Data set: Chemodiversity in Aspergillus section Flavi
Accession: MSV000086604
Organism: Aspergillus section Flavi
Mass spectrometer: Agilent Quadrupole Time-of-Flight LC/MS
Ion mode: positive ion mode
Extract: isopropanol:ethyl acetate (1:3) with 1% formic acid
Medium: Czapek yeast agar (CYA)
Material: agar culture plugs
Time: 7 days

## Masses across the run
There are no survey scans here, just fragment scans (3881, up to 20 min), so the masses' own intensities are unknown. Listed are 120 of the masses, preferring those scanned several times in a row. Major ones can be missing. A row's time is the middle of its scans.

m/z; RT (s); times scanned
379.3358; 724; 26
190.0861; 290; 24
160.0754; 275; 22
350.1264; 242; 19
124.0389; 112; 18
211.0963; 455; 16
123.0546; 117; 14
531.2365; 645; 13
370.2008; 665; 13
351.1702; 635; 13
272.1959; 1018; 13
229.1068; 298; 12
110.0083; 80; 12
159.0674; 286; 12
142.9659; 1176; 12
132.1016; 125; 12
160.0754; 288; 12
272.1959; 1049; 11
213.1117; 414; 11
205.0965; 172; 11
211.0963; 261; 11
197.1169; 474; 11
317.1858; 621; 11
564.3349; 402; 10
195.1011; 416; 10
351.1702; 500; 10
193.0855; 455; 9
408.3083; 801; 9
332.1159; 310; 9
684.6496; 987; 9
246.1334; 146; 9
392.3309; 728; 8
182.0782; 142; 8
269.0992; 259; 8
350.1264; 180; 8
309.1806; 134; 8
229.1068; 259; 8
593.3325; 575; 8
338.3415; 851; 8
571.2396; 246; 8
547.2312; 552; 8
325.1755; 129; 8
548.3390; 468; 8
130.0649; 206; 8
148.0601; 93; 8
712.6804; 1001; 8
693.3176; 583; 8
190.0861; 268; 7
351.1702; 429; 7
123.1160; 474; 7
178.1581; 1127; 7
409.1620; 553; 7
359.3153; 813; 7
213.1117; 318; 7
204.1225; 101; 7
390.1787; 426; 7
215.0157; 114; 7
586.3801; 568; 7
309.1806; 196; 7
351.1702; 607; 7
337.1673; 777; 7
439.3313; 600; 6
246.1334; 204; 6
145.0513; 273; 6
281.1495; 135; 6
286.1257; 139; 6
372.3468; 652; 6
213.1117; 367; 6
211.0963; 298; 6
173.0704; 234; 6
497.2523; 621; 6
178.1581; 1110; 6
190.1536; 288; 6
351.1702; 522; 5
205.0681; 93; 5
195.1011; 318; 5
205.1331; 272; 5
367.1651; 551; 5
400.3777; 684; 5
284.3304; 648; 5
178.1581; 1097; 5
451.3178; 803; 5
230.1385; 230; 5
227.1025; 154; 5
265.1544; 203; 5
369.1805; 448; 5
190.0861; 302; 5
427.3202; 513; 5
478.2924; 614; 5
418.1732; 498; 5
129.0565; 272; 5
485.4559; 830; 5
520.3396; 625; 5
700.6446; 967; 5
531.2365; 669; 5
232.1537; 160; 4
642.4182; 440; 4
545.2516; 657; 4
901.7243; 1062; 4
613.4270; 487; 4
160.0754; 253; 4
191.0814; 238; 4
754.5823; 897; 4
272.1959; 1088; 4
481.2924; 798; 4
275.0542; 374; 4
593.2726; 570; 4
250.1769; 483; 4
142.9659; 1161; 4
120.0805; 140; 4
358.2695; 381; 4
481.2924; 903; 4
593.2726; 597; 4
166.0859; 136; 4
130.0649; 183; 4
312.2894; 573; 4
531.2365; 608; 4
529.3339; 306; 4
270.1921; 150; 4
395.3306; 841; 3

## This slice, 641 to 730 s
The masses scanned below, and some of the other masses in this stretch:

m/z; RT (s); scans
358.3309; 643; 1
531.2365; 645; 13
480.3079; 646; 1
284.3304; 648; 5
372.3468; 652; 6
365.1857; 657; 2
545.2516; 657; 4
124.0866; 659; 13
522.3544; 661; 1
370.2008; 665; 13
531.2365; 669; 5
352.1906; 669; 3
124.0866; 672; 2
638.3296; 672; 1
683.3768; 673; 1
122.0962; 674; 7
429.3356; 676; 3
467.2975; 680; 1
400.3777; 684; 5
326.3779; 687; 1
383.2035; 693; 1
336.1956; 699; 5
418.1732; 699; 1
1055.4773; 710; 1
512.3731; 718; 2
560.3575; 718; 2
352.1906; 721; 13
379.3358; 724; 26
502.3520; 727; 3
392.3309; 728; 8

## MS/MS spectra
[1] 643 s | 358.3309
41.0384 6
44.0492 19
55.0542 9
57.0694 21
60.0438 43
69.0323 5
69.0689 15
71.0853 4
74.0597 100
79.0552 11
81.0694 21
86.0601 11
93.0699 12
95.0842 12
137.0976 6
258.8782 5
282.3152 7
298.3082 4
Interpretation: Likely formula C21H43NO3 ([M+H]+, ion C21H44NO3+).
Assigned peaks: 41.0384: C3H5+ | 44.0492: C2H6N+ | 55.0542: C4H7+ | 57.0694: C4H9+ | 60.0438: C2H6NO+ | 69.0323: C4H5O+ | 69.0689: C5H9+ | 71.0853: C5H11+ | 74.0597: C3H8NO+ | 79.0552: C6H7+ | 81.0694: C6H9+ | 86.0601: C4H8NO+ | 93.0699: C7H9+ | 282.3152: C19H40N+ (C2H4O3 lost) | 298.3082: C19H40NO+ (C2H4O2 lost)

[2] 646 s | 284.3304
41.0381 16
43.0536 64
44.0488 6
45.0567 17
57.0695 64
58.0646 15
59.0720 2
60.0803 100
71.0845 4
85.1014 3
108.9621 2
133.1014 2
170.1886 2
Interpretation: C19H42N, seen as [M]+. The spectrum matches cetrimonium, CCCCCCCCCCCCCCCC[N+](C)(C)C (MSI level 2). Chain, branch and double-bond positions are not determined.
Assigned peaks: 41.0381: C3H5+ | 43.0536: C3H7+ | 44.0488: C2H6N+ | 57.0695: C4H9+ | 58.0646: C3H8N+ | 60.0803: C3H10N+ | 71.0845: C5H11+ | 85.1014: C6H13+

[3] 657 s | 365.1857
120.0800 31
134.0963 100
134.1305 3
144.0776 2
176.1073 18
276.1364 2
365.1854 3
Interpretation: Composition C22H25N2O3+; not identified further.
Assigned peaks: 120.0800: C8H10N+ | 134.0963: C9H12N+ | 176.1073: C11H14NO+ | 365.1854: C22H25N2O3+ precursor

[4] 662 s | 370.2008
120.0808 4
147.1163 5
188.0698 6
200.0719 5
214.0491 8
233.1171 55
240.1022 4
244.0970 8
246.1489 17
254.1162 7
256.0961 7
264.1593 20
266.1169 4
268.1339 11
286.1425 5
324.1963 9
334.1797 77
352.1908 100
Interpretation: Composition C22H28NO4+; not identified further.
Assigned peaks: 147.1163: C11H15+ | 188.0698: C11H10NO2+ | 214.0491: C12H8NO3+ | 233.1171: C14H17O3+ | 240.1022: C15H14NO2+ | 244.0970: C14H14NO3+ | 246.1489: C15H20NO2+ | 254.1162: C16H16NO2+ | 256.0961: C15H14NO3+ | 264.1593: C15H22NO3+ | 266.1169: C17H16NO2+ | 268.1339: C17H18NO2+ | 286.1425: C17H20NO3+ (C5H8O lost) | 324.1963: C21H26NO2+ (CH2O2 lost) | 334.1797: C22H24NO2+ (2 H2O lost) | 352.1908: C22H26NO3+ (H2O lost)

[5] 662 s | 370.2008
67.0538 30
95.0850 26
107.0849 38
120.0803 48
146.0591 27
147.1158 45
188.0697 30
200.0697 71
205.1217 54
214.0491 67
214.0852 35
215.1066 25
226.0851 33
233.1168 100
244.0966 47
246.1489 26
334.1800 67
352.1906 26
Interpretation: Composition C22H28NO4+; not identified further.
Assigned peaks: 67.0538: C5H7+ | 95.0850: C7H11+ | 107.0849: C8H11+ | 120.0803: C8H10N+ | 146.0591: C9H8NO+ | 147.1158: C11H15+ | 188.0697: C11H10NO2+ | 200.0697: C12H10NO2+ | 205.1217: C13H17O2+ | 214.0491: C12H8NO3+ | 214.0852: C13H12NO2+ | 215.1066: C14H15O2+ | 226.0851: C14H12NO2+ | 233.1168: C14H17O3+ | 244.0966: C14H14NO3+ | 246.1489: C15H20NO2+ | 334.1800: C22H24NO2+ (2 H2O lost) | 352.1906: C22H26NO3+ (H2O lost)

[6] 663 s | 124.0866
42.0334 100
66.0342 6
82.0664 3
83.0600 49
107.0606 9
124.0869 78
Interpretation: Composition C6H10N3+; not identified further.
Assigned peaks: 42.0334: C2H4N+ (C4H6N2 lost) | 66.0342: C4H4N+ (C2H6N2 lost) | 83.0600: C4H7N2+ (C2H3N lost) | 107.0606: C6H7N2+ (NH3 lost) | 124.0869: C6H10N3+ precursor

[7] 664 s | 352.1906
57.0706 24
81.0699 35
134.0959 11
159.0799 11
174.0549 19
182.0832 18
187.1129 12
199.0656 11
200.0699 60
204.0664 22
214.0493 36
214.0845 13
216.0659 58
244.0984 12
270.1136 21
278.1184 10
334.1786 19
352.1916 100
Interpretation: Best ion formula, uncertain: C22H26NO3+.
Assigned peaks: 57.0706: C4H9+ | 81.0699: C6H9+ | 134.0959: C9H12N+ | 159.0799: C11H11O+ | 174.0549: C10H8NO2+ | 200.0699: C12H10NO2+ | 204.0664: C11H10NO3+ | 214.0493: C12H8NO3+ | 214.0845: C13H12NO2+ | 216.0659: C12H10NO3+ | 270.1136: C16H16NO3+ (C6H10 lost) | 278.1184: C18H16NO2+ (C4H10O lost) | 334.1786: C22H24NO2+ (H2O lost) | 352.1916: C22H26NO3+ precursor

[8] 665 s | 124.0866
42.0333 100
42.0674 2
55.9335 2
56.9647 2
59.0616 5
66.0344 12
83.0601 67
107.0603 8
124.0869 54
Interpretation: Composition C6H10N3+; not identified further.
Assigned peaks: 42.0333: C2H4N+ (C4H6N2 lost) | 66.0344: C4H4N+ (C2H6N2 lost) | 83.0601: C4H7N2+ (C2H3N lost) | 107.0603: C6H7N2+ (NH3 lost) | 124.0869: C6H10N3+ precursor

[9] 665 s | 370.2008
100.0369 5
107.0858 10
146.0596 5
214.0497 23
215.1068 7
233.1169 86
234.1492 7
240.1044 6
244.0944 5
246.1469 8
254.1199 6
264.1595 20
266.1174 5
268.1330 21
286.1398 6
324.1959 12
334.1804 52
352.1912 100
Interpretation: Composition C22H28NO4+; not identified further.
Assigned peaks: 107.0858: C8H11+ | 146.0596: C9H8NO+ | 214.0497: C12H8NO3+ | 215.1068: C14H15O2+ | 233.1169: C14H17O3+ | 234.1492: C14H20NO2+ | 246.1469: C15H20NO2+ | 264.1595: C15H22NO3+ | 266.1174: C17H16NO2+ | 268.1330: C17H18NO2+ | 324.1959: C21H26NO2+ (CH2O2 lost) | 334.1804: C22H24NO2+ (2 H2O lost) | 352.1912: C22H26NO3+ (H2O lost)

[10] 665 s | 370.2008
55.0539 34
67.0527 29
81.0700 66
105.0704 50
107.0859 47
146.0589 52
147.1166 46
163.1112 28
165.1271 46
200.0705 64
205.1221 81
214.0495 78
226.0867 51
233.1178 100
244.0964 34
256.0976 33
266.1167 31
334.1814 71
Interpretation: Composition C22H28NO4+; not identified further.
Assigned peaks: 55.0539: C4H7+ | 81.0700: C6H9+ | 105.0704: C8H9+ | 107.0859: C8H11+ | 146.0589: C9H8NO+ | 147.1166: C11H15+ | 163.1112: C11H15O+ | 165.1271: C11H17O+ | 200.0705: C12H10NO2+ | 205.1221: C13H17O2+ | 214.0495: C12H8NO3+ | 226.0867: C14H12NO2+ | 233.1178: C14H17O3+ | 244.0964: C14H14NO3+ | 256.0976: C15H14NO3+ | 266.1167: C17H16NO2+ | 334.1814: C22H24NO2+ (2 H2O lost)

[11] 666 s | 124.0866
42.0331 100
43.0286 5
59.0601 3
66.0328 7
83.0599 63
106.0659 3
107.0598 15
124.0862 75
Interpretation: Composition C6H10N3+; not identified further.
Assigned peaks: 42.0331: C2H4N+ (C4H6N2 lost) | 66.0328: C4H4N+ (C2H6N2 lost) | 83.0599: C4H7N2+ (C2H3N lost) | 107.0598: C6H7N2+ (NH3 lost) | 124.0862: C6H10N3+ precursor

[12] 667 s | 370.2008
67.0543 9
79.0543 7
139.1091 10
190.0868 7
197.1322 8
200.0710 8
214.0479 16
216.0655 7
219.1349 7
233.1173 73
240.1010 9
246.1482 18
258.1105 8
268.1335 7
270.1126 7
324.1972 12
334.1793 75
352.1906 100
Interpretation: Composition C22H28NO4+; not identified further.
Assigned peaks: 67.0543: C5H7+ | 79.0543: C6H7+ | 190.0868: C11H12NO2+ | 197.1322: C15H17+ | 200.0710: C12H10NO2+ | 216.0655: C12H10NO3+ | 233.1173: C14H17O3+ | 240.1010: C15H14NO2+ | 246.1482: C15H20NO2+ | 258.1105: C15H16NO3+ | 268.1335: C17H18NO2+ | 270.1126: C16H16NO3+ | 324.1972: C21H26NO2+ (CH2O2 lost) | 334.1793: C22H24NO2+ (2 H2O lost) | 352.1906: C22H26NO3+ (H2O lost)

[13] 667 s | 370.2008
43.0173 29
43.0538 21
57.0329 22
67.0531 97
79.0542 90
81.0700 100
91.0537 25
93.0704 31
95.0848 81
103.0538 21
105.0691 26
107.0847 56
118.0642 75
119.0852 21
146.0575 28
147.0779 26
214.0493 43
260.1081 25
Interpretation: Best ion formula, uncertain: C22H28NO4+.
Assigned peaks: 43.0173: C2H3O+ | 43.0538: C3H7+ | 57.0329: C3H5O+ | 67.0531: C5H7+ | 79.0542: C6H7+ | 81.0700: C6H9+ | 91.0537: C7H7+ | 93.0704: C7H9+ | 95.0848: C7H11+ | 103.0538: C8H7+ | 105.0691: C8H9+ | 107.0847: C8H11+ | 118.0642: C8H8N+ | 119.0852: C9H11+ | 214.0493: C12H8NO3+

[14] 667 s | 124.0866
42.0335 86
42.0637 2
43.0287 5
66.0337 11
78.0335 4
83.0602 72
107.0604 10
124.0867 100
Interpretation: Composition C6H10N3+; not identified further.
Assigned peaks: 42.0335: C2H4N+ (C4H6N2 lost) | 66.0337: C4H4N+ (C2H6N2 lost) | 78.0335: C5H4N+ (CH6N2 lost) | 83.0602: C4H7N2+ (C2H3N lost) | 107.0604: C6H7N2+ (NH3 lost) | 124.0867: C6H10N3+ precursor

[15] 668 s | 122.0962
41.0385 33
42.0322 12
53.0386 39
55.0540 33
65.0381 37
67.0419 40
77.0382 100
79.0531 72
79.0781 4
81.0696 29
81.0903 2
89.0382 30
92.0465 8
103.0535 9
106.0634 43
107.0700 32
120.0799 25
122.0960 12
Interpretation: Likely formula C8H11N ([M+H]+, ion C8H12N+).
Assigned peaks: 41.0385: C3H5+ (C5H7N lost) | 53.0386: C4H5+ (C4H7N lost) | 55.0540: C4H7+ (C4H5N lost) | 65.0381: C5H5+ (C3H7N lost) | 77.0382: C6H5+ (C2H7N lost) | 79.0531: C6H7+ (C2H5N lost) | 81.0696: C6H9+ (C2H3N lost) | 122.0960: C8H12N+ precursor
Ranked candidates for C8H11N [M+H]+: 2,4,6-Trimethylpyridine, Cc1cc(C)nc(C)c1, p=0.28 | 2,3,6-trimethylpyridine, Cc1ccc(C)c(C)n1, p=0.06 | 2,3,5-Trimethylpyridine, Cc1cnc(C)c(C)c1, p=0.04 | none of these, p=0.62

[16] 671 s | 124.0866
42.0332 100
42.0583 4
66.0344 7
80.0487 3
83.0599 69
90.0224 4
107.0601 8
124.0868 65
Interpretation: Composition C6H10N3+; not identified further.
Assigned peaks: 42.0332: C2H4N+ (C4H6N2 lost) | 66.0344: C4H4N+ (C2H6N2 lost) | 83.0599: C4H7N2+ (C2H3N lost) | 107.0601: C6H7N2+ (NH3 lost) | 124.0868: C6H10N3+ precursor

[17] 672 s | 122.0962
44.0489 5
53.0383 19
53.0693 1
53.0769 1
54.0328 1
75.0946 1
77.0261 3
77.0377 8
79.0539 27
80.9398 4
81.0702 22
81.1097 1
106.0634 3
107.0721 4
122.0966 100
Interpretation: Composition C8H12N+; not identified further. Likely class: Pyridines and derivatives.
Assigned peaks: 44.0489: C2H6N+ (C6H6 lost) | 53.0383: C4H5+ (C4H7N lost) | 54.0328: C3H4N+ (C5H8 lost) | 77.0377: C6H5+ (C2H7N lost) | 79.0539: C6H7+ (C2H5N lost) | 81.0702: C6H9+ (C2H3N lost) | 107.0721: C7H9N+• | 122.0966: C8H12N+ precursor

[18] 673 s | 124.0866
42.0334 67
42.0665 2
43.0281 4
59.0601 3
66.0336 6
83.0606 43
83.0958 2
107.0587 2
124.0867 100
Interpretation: Composition C6H10N3+; not identified further.
Assigned peaks: 42.0334: C2H4N+ (C4H6N2 lost) | 59.0601: C2H7N2+ (C4H3N lost) | 66.0336: C4H4N+ (C2H6N2 lost) | 83.0606: C4H7N2+ (C2H3N lost) | 124.0867: C6H10N3+ precursor

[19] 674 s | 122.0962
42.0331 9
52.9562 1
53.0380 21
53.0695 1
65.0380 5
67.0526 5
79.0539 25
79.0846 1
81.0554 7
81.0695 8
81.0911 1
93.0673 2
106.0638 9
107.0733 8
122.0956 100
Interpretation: Composition C8H12N+; not identified further.
Assigned peaks: 42.0331: C2H4N+ (C6H8 lost) | 53.0380: C4H5+ (C4H7N lost) | 65.0380: C5H5+ (C3H7N lost) | 79.0539: C6H7+ (C2H5N lost) | 81.0695: C6H9+ (C2H3N lost) | 106.0638: C7H8N+ (CH4 lost) | 107.0733: C7H9N+• | 122.0956: C8H12N+ precursor

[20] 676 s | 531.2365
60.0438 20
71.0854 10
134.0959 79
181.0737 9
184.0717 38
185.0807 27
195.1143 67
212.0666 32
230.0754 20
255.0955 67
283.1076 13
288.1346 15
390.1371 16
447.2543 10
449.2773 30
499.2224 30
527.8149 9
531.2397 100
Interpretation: Fragments with one fitting formula: 134.0959 C9H12N+, 71.0854 C5H11+, 60.0438 C2H6NO+.

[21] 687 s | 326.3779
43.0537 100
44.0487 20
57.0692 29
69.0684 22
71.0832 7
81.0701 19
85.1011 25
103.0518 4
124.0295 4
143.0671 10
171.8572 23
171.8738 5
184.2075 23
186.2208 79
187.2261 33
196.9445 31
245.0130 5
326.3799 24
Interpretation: Composition C22H48N+; not identified further.
Assigned peaks: 43.0537: C3H7+ | 44.0487: C2H6N+ | 57.0692: C4H9+ | 85.1011: C6H13+ | 186.2208: C12H28N+ | 326.3799: C22H48N+ precursor

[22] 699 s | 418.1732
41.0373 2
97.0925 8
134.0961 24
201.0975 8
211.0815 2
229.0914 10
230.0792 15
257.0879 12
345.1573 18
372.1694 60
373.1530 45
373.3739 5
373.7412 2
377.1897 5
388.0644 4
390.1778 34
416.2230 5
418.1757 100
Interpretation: Likely formula C22H25N3O4 ([M+Na]+, ion C22H25N3NaO4+).
Assigned peaks: 134.0961: C9H12N+ | 257.0879: C12H14N2NaO3+ | 372.1694: C21H23N3NaO2+ (CH2O2 lost) | 373.1530: C21H22N2NaO3+ (CH3NO lost) | 390.1778: C21H25N3NaO3+ (CO lost) | 418.1757: C22H25N3NaO4+ precursor

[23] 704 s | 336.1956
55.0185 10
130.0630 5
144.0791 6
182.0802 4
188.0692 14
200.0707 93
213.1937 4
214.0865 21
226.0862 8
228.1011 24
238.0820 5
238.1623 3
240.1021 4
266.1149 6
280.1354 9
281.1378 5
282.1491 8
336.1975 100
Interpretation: Tentatively CC=CC1Oc2c(-c3ccccc3)c[nH]c(=O)c2C2C(C)CCCC12 (C22H25NO2, [M+H]+).
Assigned peaks: 55.0185: C3H3O+ | 188.0692: C11H10NO2+ | 200.0707: C12H10NO2+ | 214.0865: C13H12NO2+ | 226.0862: C14H12NO2+ | 228.1011: C14H14NO2+ | 240.1021: C15H14NO2+ (C7H12 lost) | 282.1491: C18H20NO2+ (C4H6 lost) | 336.1975: C22H26NO2+ precursor
Ranked candidates for C22H25NO2 [M+H]+: CC=CC1Oc2c(-c3ccccc3)c[nH]c(=O)c2C2C(C)CCCC12, p=0.55 | CC1CCCC2C=CC(C)C3(C(=O)NC=C(c4ccccc4)C3=O)C12, p=0.03 | none of these, p=0.42

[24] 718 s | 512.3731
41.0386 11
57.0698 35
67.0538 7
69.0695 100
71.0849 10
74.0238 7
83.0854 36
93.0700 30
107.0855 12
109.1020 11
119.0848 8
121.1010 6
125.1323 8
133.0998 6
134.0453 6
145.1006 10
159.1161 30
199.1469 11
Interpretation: Composition C32H50NO4+; not identified further.
Assigned peaks: 41.0386: C3H5+ | 57.0698: C4H9+ | 67.0538: C5H7+ | 69.0695: C5H9+ | 71.0849: C5H11+ | 74.0238: C2H4NO2+ | 83.0854: C6H11+ | 93.0700: C7H9+ | 107.0855: C8H11+ | 109.1020: C8H13+ | 119.0848: C9H11+ | 121.1010: C9H13+ | 125.1323: C9H17+ | 133.0998: C10H13+ | 134.0453: C4H8NO4+ | 145.1006: C11H13+ | 159.1161: C12H15+ | 199.1469: C15H19+

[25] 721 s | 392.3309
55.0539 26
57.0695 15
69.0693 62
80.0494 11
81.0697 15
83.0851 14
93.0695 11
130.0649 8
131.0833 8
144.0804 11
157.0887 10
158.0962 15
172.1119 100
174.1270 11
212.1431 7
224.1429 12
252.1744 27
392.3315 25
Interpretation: Best ion formula, uncertain: C28H42N+.
Assigned peaks: 55.0539: C4H7+ | 57.0695: C4H9+ | 69.0693: C5H9+ | 80.0494: C5H6N+ | 81.0697: C6H9+ | 83.0851: C6H11+ | 93.0695: C7H9+ | 130.0649: C9H8N+ | 144.0804: C10H10N+ | 157.0887: C11H11N+• | 158.0962: C11H12N+ | 172.1119: C12H14N+ | 174.1270: C12H16N+ | 212.1431: C15H18N+ | 224.1429: C16H18N+ | 252.1744: C18H22N+ | 392.3315: C28H42N+ precursor
Ranked candidates for C28H41N [M+H]+: CC(C)C(C)C=CC(C)C1CCC2C3=C(CCC21C)C1(C)CCC(=N)C=C1C=C3 (in silico), p=0.17 | none of these, p=0.83

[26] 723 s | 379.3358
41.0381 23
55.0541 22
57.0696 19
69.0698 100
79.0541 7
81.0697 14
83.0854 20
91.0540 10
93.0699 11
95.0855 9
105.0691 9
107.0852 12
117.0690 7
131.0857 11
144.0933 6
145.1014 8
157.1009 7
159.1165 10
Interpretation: Composition C28H43+; not identified further. A better scan would help confirm this.
Assigned peaks: 41.0381: C3H5+ | 55.0541: C4H7+ | 57.0696: C4H9+ | 69.0698: C5H9+ | 79.0541: C6H7+ | 81.0697: C6H9+ | 83.0854: C6H11+ | 91.0540: C7H7+ | 93.0699: C7H9+ | 95.0855: C7H11+ | 105.0691: C8H9+ | 107.0852: C8H11+ | 117.0690: C9H9+ | 131.0857: C10H11+ | 145.1014: C11H13+ | 157.1009: C12H13+ | 159.1165: C12H15+
Ranked candidates: Ergosterol, CC(C)C(C)C=CC(C)C1CCC2C3=CC=C4CC(O)CCC4(C)C3CCC21C as [M+H-H2O]+, p=0.23 | CC(C)C(C)C=CC(C)C1CCC2C3C(O)C=C4CC(O)CCC4(C)C3CCC12C as [M+H-2H2O]+, p=0.07 | CC1=C(C=CC2=CCCC3(C)C2CCC3C(C)C=CC(C)C(C)C)CC(O)CC1 as [M+H-H2O]+, p=0.04 | ergosta-7,22-diene-3beta,6beta-diol, CC(C)C(C)C=CC(C)C1CCC2C3=CC(O)C4CC(O)CCC4(C)C3CCC21C as [M+H-2H2O]+, p=0.03 | none of these, p=0.63

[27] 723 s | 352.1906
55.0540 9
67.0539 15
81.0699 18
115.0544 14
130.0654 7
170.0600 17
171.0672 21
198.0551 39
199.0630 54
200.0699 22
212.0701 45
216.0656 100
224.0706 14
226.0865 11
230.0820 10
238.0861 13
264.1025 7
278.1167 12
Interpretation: Best ion formula, uncertain: C22H26NO3+.
Assigned peaks: 55.0540: C4H7+ | 67.0539: C5H7+ | 81.0699: C6H9+ | 115.0544: C9H7+ | 130.0654: C9H8N+ | 170.0600: C11H8NO+ | 171.0672: C11H9NO+• | 198.0551: C12H8NO2+ | 199.0630: C12H9NO2+• | 200.0699: C12H10NO2+ | 212.0701: C13H10NO2+ | 216.0656: C12H10NO3+ | 224.0706: C14H10NO2+ | 226.0865: C14H12NO2+ | 230.0820: C13H12NO3+ | 238.0861: C15H12NO2+ | 264.1025: C17H14NO2+ (C5H12O lost) | 278.1167: C18H16NO2+ (C4H10O lost)

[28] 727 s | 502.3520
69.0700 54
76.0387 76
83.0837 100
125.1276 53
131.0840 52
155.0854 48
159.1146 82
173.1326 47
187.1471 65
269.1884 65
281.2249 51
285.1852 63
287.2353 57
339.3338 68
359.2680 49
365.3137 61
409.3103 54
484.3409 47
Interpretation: Best ion formula, uncertain: C30H48NO5+.
Assigned peaks: 69.0700: C5H9+ | 76.0387: C2H6NO2+ | 155.0854: C12H11+ | 173.1326: C13H17+ | 187.1471: C14H19+ | 269.1884: C19H25O+ | 281.2249: C21H29+ | 285.1852: C19H25O2+ | 287.2353: C20H31O+ | 409.3103: C28H41O2+ (C2H7NO3 lost) | 484.3409: C30H46NO4+ (H2O lost)

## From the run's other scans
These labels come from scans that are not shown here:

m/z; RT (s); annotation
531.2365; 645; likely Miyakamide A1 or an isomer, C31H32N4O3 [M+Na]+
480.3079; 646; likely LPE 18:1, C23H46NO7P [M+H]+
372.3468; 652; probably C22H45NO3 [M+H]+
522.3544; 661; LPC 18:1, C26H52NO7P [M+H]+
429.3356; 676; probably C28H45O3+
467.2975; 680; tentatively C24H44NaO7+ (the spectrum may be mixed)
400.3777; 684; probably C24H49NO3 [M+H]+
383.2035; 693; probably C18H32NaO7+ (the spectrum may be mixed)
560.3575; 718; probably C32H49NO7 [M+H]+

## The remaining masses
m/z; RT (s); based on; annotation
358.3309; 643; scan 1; probably C21H43NO3 [M+H]+
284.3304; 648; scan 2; putatively cetrimonium or an isomer, C19H42N [M]+, usually a lab contaminant
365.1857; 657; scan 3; C22H25N2O3+
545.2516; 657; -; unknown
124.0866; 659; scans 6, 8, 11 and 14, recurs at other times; C6H10N3+ (perhaps background, or a peak's tail)
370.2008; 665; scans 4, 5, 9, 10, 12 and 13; C22H28NO4+
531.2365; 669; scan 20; unknown
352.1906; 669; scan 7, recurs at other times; tentatively C22H26NO3+ (perhaps background, or a peak's tail)
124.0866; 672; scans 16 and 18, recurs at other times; C6H10N3+ (perhaps background, or a peak's tail)
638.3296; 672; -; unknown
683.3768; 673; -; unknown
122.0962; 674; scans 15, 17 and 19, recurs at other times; probably C8H11N [M+H]+ (perhaps background, or a peak's tail)
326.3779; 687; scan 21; C22H48N+
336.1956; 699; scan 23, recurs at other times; tentatively CC=CC1Oc2c(-c3ccccc3)c[nH]c(=O)c2C2C(C)CCCC12, C22H25NO2 [M+H]+ (perhaps background, or a peak's tail)
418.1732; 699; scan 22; probably C22H25N3O4 [M+Na]+
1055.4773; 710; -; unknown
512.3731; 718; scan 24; C32H50NO4+
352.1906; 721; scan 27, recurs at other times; tentatively C22H26NO3+ (perhaps background, or a peak's tail)
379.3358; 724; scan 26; probably C28H43+
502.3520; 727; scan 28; tentatively C30H48NO5+
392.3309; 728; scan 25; tentatively C28H42N+